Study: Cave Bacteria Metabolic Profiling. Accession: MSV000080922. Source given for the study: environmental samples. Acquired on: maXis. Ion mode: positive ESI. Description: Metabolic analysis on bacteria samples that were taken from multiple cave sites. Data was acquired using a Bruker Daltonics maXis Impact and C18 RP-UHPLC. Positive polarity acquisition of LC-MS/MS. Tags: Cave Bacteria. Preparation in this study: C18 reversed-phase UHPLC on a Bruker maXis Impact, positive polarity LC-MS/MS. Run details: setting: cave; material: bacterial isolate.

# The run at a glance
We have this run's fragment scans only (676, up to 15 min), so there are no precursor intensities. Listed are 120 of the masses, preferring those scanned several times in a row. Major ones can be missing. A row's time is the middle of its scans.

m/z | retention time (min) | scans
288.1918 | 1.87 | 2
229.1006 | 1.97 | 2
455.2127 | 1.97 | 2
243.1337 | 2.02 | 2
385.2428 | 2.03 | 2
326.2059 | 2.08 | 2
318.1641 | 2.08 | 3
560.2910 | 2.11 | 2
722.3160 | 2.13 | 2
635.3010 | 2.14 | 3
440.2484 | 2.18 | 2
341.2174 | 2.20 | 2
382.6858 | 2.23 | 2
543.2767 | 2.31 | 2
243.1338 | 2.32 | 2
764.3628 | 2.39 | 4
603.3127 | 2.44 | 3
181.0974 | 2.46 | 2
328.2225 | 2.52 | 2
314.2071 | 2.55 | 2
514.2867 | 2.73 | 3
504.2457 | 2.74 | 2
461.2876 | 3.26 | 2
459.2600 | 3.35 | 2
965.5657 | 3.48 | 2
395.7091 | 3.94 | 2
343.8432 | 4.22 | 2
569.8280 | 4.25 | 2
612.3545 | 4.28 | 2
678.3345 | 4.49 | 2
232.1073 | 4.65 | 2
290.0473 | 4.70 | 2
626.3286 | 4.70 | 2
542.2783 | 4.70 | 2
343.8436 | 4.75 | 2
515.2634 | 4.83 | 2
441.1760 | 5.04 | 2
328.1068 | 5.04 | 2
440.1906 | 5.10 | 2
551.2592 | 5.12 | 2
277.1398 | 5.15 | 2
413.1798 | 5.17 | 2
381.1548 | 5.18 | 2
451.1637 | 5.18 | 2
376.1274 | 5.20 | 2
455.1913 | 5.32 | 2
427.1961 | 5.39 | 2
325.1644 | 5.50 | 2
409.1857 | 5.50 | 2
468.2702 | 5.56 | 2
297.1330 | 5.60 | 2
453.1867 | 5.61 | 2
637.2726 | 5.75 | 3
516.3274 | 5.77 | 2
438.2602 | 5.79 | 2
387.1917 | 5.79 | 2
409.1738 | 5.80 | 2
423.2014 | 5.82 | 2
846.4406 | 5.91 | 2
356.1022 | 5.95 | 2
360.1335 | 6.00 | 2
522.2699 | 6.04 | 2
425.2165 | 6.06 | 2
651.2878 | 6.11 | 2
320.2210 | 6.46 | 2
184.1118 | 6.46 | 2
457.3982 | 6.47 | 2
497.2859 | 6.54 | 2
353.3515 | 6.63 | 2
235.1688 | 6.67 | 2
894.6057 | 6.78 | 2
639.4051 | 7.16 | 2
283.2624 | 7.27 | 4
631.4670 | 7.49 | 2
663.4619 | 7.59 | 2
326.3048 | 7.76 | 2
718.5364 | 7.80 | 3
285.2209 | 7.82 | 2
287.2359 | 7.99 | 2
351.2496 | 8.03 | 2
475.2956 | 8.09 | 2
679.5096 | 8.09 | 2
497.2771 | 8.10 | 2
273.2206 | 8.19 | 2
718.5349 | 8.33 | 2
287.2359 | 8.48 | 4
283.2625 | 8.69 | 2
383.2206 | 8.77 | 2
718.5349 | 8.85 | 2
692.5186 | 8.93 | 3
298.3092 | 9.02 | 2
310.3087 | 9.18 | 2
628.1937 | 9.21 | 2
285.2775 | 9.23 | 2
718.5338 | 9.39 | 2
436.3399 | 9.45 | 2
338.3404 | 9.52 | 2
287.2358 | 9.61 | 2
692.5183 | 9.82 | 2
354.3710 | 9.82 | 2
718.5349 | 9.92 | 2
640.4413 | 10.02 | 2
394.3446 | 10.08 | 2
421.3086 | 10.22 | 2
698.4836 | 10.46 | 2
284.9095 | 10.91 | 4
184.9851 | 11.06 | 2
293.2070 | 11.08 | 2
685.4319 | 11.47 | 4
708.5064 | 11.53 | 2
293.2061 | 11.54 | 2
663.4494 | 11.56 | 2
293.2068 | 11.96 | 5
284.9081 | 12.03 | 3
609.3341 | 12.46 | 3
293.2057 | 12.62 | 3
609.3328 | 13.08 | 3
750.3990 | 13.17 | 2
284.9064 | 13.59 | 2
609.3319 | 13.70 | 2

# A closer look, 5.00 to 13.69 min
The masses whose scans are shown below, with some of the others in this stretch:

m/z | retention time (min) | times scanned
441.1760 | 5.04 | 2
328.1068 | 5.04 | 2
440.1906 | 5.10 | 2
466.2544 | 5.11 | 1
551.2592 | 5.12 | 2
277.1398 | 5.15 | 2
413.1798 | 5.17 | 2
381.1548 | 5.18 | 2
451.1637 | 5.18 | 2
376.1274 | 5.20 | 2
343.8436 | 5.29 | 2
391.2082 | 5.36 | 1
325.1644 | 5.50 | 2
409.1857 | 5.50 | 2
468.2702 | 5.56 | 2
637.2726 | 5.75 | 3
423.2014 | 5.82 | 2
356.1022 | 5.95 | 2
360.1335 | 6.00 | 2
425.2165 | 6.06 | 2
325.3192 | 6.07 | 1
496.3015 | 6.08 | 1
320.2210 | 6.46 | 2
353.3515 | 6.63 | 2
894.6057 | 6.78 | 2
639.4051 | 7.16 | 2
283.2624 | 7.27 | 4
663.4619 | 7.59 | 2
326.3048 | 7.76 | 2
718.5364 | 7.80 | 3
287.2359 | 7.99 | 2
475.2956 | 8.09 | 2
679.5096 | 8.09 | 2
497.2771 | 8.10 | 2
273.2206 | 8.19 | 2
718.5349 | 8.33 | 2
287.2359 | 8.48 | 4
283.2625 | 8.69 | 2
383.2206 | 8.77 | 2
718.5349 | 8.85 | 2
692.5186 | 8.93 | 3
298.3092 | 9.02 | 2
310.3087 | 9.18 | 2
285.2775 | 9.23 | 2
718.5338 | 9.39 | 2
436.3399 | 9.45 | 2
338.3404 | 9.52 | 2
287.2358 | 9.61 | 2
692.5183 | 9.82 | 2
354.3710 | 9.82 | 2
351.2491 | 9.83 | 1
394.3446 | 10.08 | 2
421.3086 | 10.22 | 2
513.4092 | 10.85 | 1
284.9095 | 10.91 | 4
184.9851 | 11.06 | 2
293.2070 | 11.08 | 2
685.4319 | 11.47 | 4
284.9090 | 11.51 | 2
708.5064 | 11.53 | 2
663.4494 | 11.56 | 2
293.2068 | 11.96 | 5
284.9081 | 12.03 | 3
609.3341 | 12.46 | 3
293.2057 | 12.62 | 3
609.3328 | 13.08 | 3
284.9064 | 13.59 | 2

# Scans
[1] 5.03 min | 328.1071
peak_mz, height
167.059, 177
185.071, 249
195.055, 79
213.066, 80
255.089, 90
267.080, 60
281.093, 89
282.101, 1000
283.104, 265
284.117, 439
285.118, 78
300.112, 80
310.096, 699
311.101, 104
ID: Likely formula C20H13N3O2 ([M+H]+, ion C20H14N3O2+).
Peak assignments:
- 167.059 = C11H7N2+
- 185.071 = C11H9N2O+
- 195.055 = C12H7N2O+
- 213.066 = C12H9N2O2+
- 255.089 = C18H11N2+ loss of C2H3NO2
- 282.101 = C19H12N3+ loss of CH2O2
- 284.117 = C19H14N3+ loss of CO2
- 300.112 = C19H14N3O+ loss of CO
- 310.096 = C20H12N3O+ loss of H2O
Ranked candidates for C20H13N3O2 [M+H]+:
- 45% 1-(1H-indol-3-yl)-9H-pyrido[3,4-b]indole-3-carboxylic acid, O=C(O)c1cc2c([nH]c3ccccc32)c(-c2c[nH]c3ccccc23)n1
- 3% Bisindolylmaleimide, O=C1N=C(O)C(c2c[nH]c3ccccc23)=C1c1c[nH]c2ccccc12
- 52% none of these

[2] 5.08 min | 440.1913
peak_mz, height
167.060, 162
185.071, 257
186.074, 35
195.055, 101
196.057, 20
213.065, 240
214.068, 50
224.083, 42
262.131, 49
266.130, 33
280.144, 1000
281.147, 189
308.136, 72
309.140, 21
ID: Likely formula C22H25N5O5 ([M+H]+, ion C22H26N5O5+).
Peak assignments:
- 167.060 = C11H7N2+
- 185.071 = C11H9N2O+
- 195.055 = C12H7N2O+
- 224.083 = C13H10N3O+
Ranked candidates for C22H25N5O5 [M+H]+:
- 18% CC(C)CC(NC(=O)c1cc2c(cn1)[nH]c1ccccc12)C(=O)NC(CC(N)=O)C(=O)O (in silico)
- 82% none of these

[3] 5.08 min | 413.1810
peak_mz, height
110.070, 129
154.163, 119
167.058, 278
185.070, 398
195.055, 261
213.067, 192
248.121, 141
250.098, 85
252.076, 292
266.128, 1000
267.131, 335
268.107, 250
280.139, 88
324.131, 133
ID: Likely CC(C)C(NC(=O)c1cc2c(cn1)[nH]c1ccccc12)C(=O)NC(C(=O)O)C(C)O or a close isomer (C21H24N4O5, [M+H]+). Likely class: Carboxylic acids and derivatives.
Peak assignments:
- 110.070 = C5H8N3+
- 185.070 = C11H9N2O+
- 195.055 = C12H7N2O+
- 213.067 = C12H9N2O2+
- 250.098 = C15H12N3O+
- 252.076 = C14H10N3O2+
- 266.128 = C16H16N3O+
- 268.107 = C15H14N3O2+
- 324.131 = C18H18N3O3+ loss of C3H7NO2

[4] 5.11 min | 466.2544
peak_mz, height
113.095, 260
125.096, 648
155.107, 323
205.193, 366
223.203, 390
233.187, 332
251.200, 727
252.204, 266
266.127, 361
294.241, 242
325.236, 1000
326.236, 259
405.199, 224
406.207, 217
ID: Neutral losses: C2H8NO4P to 325.236. Ranked ion formulas (unconfirmed): C23H36N3O7+, score 0.09. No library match.

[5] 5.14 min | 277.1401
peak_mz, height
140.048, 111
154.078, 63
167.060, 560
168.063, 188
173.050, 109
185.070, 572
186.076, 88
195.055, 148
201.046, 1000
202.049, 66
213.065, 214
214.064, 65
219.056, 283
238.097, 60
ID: Tentative composition C14H22NaO4+. Another ion of the same compound would help confirm this. Some main peaks are unassigned, so the spectrum may be mixed.

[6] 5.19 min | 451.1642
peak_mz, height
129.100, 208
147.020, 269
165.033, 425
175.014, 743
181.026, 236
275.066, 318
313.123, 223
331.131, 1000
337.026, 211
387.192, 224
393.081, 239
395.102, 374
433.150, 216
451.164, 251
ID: Neutral losses: C4H8 to 395.102. No confident formula. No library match.

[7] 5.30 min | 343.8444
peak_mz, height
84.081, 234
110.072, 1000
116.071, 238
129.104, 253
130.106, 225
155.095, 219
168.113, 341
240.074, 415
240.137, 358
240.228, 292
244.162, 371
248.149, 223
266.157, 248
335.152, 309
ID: Low-mass fragments fit 116.071 C5H10NO2+, 84.081 C5H10N+. No confident formula. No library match.

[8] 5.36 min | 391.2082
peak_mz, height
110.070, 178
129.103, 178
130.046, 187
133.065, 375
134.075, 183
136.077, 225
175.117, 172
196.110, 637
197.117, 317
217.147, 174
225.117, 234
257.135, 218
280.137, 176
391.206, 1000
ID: The ion at 196.110 would be the monomer if this is a proton-bound dimer. No confident formula. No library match.

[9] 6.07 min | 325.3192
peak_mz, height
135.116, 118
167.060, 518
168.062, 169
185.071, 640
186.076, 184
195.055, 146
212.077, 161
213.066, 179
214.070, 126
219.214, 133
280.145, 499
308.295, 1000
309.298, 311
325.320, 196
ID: Tentative composition C20H41N2O+. Some main peaks are unassigned, so the spectrum may be mixed.

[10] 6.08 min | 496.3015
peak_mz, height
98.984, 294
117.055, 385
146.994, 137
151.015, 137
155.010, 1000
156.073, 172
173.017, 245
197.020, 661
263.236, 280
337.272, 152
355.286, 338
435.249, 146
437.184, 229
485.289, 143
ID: Neutral losses: C2H8NO4P to 355.286. Ranked ion formulas (unconfirmed): C23H47NO8P+, score 0.13. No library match.

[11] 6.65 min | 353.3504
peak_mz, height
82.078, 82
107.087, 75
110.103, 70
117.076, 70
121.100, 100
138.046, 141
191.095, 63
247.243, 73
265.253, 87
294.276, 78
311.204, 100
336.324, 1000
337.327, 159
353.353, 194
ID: Likely the lipid FA 18:1 amide of putrescine (C22H44N2O, [M+H]+).
Peak assignments:
- 107.087 = C8H11+
- 121.100 = C9H13+
- 265.253 = C18H33O+ loss of C4H12N2
- 336.324 = C22H42NO+ loss of NH3
- 353.353 = precursor

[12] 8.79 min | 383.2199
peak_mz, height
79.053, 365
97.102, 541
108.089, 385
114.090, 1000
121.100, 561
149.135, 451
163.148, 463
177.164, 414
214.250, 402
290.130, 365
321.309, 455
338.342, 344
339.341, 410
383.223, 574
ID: Low-mass fragments fit 97.102 C7H13+. No confident formula. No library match.

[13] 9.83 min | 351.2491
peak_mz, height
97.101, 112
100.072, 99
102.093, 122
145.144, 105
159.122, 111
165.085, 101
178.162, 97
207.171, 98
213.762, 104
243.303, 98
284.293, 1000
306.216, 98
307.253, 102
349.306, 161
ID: Low-mass fragments fit 145.144 C6H17N4+, 97.101 C7H13+. No confident formula. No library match.

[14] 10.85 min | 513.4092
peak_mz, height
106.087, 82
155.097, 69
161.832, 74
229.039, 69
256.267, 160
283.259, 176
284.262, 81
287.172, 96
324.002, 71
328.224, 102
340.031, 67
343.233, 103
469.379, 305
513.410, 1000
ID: Low-mass fragments fit 106.087 C4H12NO2+. No confident formula. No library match.

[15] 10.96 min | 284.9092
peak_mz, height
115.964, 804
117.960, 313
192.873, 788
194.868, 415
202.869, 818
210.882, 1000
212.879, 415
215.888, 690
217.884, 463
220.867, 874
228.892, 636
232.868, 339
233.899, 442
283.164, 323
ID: Reads as inorganic or metal-containing ion.

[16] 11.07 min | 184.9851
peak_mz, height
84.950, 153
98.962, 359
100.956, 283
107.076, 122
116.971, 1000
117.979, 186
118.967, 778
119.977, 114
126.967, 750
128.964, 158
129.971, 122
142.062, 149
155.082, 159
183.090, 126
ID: Reads as inorganic or metal-containing ion.

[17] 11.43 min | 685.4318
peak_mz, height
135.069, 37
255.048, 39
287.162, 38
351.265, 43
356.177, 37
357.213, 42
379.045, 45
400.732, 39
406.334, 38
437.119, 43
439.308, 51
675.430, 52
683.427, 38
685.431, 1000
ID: Composition C42H63NaO4P+; not identified further. Another ion of the same compound would help confirm this.

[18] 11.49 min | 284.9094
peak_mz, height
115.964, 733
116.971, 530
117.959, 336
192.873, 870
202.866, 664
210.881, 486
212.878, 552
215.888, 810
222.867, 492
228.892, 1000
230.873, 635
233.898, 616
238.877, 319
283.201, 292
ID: Reads as inorganic or metal-containing ion.

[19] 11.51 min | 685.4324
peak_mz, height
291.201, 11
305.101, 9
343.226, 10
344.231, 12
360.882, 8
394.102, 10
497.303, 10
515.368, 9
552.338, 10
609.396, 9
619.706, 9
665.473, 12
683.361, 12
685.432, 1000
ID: Tentative composition C42H63NaO4P+. Another ion of the same compound would help confirm this.

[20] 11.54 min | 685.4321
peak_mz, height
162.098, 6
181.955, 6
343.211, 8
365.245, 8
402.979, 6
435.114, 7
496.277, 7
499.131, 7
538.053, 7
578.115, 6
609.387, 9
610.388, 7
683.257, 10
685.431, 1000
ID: Composition C42H63NaO4P+; not identified further. Another ion of the same compound would help confirm this.

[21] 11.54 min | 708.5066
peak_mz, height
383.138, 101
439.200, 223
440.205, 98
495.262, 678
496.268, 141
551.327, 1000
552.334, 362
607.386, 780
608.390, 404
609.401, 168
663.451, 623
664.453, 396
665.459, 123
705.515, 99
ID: Neutral losses: C2H7N to 663.451. Ranked ion formulas (unconfirmed): C40H70NO9+, score 0.10. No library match.

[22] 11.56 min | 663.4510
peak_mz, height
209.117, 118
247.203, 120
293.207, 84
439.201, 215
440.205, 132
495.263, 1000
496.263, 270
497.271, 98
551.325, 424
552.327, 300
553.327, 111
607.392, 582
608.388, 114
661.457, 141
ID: Likely formula C42H63O4P ([M+H]+, ion C42H64O4P+). A better scan would help confirm this.
Peak assignments:
- 247.203 = C17H27O+
- 439.201 = C26H32O4P+
- 495.263 = C30H40O4P+
- 551.325 = C34H48O4P+
- 607.392 = C38H56O4P+ loss of C4H8
Ranked candidates for C42H63O4P [M+H]+:
- 17% Tris(2,4-di-tert-butylphenyl)phosphate, CC(C)(C)c1ccc(OP(=O)(Oc2ccc(C(C)(C)C)cc2C(C)(C)C)Oc2ccc(C(C)(C)C)cc2C(C)(C)C)c(C(C)(C)C)c1
- 3% tris(2,5-ditert-butylphenyl) phosphate, CC(C)(C)c1ccc(C(C)(C)C)c(OP(=O)(Oc2cc(C(C)(C)C)ccc2C(C)(C)C)Oc2cc(C(C)(C)C)ccc2C(C)(C)C)c1
- 80% none of these

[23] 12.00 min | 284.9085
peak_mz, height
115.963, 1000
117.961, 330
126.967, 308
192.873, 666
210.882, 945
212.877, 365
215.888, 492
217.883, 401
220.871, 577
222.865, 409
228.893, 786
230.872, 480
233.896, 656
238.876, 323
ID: Reads as inorganic or metal-containing ion.

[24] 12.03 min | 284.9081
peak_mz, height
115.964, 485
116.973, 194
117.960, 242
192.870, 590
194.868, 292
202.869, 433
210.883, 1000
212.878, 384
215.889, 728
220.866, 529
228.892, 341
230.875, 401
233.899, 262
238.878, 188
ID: Reads as inorganic or metal-containing ion. A better scan would help confirm this.

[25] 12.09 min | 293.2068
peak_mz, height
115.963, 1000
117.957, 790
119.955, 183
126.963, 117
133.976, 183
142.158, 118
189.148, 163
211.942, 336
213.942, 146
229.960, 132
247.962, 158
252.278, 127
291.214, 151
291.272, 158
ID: Low-mass fragments fit 142.158 C9H20N+. No confident formula. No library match.

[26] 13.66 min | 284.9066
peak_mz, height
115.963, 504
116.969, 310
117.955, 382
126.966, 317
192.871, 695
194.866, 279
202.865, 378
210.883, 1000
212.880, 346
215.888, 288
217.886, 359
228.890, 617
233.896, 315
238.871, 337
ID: Reads as inorganic or metal-containing ion.

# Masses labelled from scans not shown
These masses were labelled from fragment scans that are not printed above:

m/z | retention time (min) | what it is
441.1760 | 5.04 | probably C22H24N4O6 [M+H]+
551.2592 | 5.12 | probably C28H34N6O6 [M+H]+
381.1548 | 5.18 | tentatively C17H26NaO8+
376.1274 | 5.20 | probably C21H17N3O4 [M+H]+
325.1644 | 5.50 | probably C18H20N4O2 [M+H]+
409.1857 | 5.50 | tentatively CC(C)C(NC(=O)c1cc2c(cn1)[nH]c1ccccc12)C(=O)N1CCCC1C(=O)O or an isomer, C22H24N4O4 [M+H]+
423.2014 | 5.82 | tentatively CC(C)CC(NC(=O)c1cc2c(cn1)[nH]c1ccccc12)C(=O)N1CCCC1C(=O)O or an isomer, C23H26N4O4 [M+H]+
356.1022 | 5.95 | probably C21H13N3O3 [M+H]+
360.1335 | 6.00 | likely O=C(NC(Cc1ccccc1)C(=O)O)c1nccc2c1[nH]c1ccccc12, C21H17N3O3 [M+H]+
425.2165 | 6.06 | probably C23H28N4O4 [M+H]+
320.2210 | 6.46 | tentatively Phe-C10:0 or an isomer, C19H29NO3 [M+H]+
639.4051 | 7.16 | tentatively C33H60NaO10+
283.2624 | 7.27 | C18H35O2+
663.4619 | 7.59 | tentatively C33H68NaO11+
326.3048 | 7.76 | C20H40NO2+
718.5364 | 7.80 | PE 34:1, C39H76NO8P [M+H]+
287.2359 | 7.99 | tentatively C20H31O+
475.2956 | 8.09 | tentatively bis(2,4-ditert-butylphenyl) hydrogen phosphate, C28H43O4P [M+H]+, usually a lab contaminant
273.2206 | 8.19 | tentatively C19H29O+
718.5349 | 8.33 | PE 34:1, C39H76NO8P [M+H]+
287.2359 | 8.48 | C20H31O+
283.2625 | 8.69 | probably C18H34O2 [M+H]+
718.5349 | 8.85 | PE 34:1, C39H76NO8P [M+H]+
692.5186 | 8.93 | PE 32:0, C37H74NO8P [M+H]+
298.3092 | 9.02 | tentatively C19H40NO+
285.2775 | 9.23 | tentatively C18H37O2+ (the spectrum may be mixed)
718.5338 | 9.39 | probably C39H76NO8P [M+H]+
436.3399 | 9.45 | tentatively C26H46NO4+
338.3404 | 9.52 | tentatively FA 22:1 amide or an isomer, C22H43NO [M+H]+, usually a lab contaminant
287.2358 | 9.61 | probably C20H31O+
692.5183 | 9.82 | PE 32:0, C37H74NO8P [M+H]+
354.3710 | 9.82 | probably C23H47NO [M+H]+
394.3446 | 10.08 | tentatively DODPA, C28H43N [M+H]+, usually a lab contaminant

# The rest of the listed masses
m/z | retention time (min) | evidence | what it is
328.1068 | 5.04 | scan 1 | probably C20H13N3O2 [M+H]+
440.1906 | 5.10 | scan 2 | probably C22H25N5O5 [M+H]+
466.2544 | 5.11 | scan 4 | unknown
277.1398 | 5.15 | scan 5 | tentatively C14H22NaO4+ (the spectrum may be mixed)
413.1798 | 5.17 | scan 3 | likely CC(C)C(NC(=O)c1cc2c(cn1)[nH]c1ccccc12)C(=O)NC(C(=O)O)C(C)O or an isomer, C21H24N4O5 [M+H]+
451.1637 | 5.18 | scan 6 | unknown
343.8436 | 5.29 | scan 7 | unknown
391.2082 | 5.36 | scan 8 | unknown
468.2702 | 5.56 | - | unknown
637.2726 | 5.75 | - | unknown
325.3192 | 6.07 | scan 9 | tentatively C20H41N2O+ (the spectrum may be mixed)
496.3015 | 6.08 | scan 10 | unknown
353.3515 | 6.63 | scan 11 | likely FA 18:1 amide of putrescine, C22H44N2O [M+H]+
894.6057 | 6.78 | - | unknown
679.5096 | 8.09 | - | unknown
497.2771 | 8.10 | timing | probably [M+Na]+ of the molecule that gives 475.2956 (C28H43O4P), usually a lab contaminant
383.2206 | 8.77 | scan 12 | unknown
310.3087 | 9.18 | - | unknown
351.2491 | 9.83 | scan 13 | unknown
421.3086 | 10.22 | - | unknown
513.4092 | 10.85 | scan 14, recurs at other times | unknown (perhaps background, or a peak's tail)
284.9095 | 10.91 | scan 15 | probably an inorganic or metal-containing ion
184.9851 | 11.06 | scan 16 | probably an inorganic or metal-containing ion
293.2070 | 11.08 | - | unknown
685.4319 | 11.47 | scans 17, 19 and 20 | probably C42H63NaO4P+
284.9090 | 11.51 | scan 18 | probably an inorganic or metal-containing ion
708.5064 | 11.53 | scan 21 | unknown
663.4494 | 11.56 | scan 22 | probably C42H63O4P [M+H]+
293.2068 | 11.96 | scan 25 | unknown
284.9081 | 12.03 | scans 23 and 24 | probably an inorganic or metal-containing ion
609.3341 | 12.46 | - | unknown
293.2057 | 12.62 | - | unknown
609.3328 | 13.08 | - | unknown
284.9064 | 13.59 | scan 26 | probably an inorganic or metal-containing ion

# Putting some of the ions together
- At 8.09 min, 2 masses probably come from one molecule, tentatively bis(2,4-ditert-butylphenyl) hydrogen phosphate (C28H43O4P), usually a lab contaminant: 475.2956 [M+H]+ and 497.2771 [M+Na]+.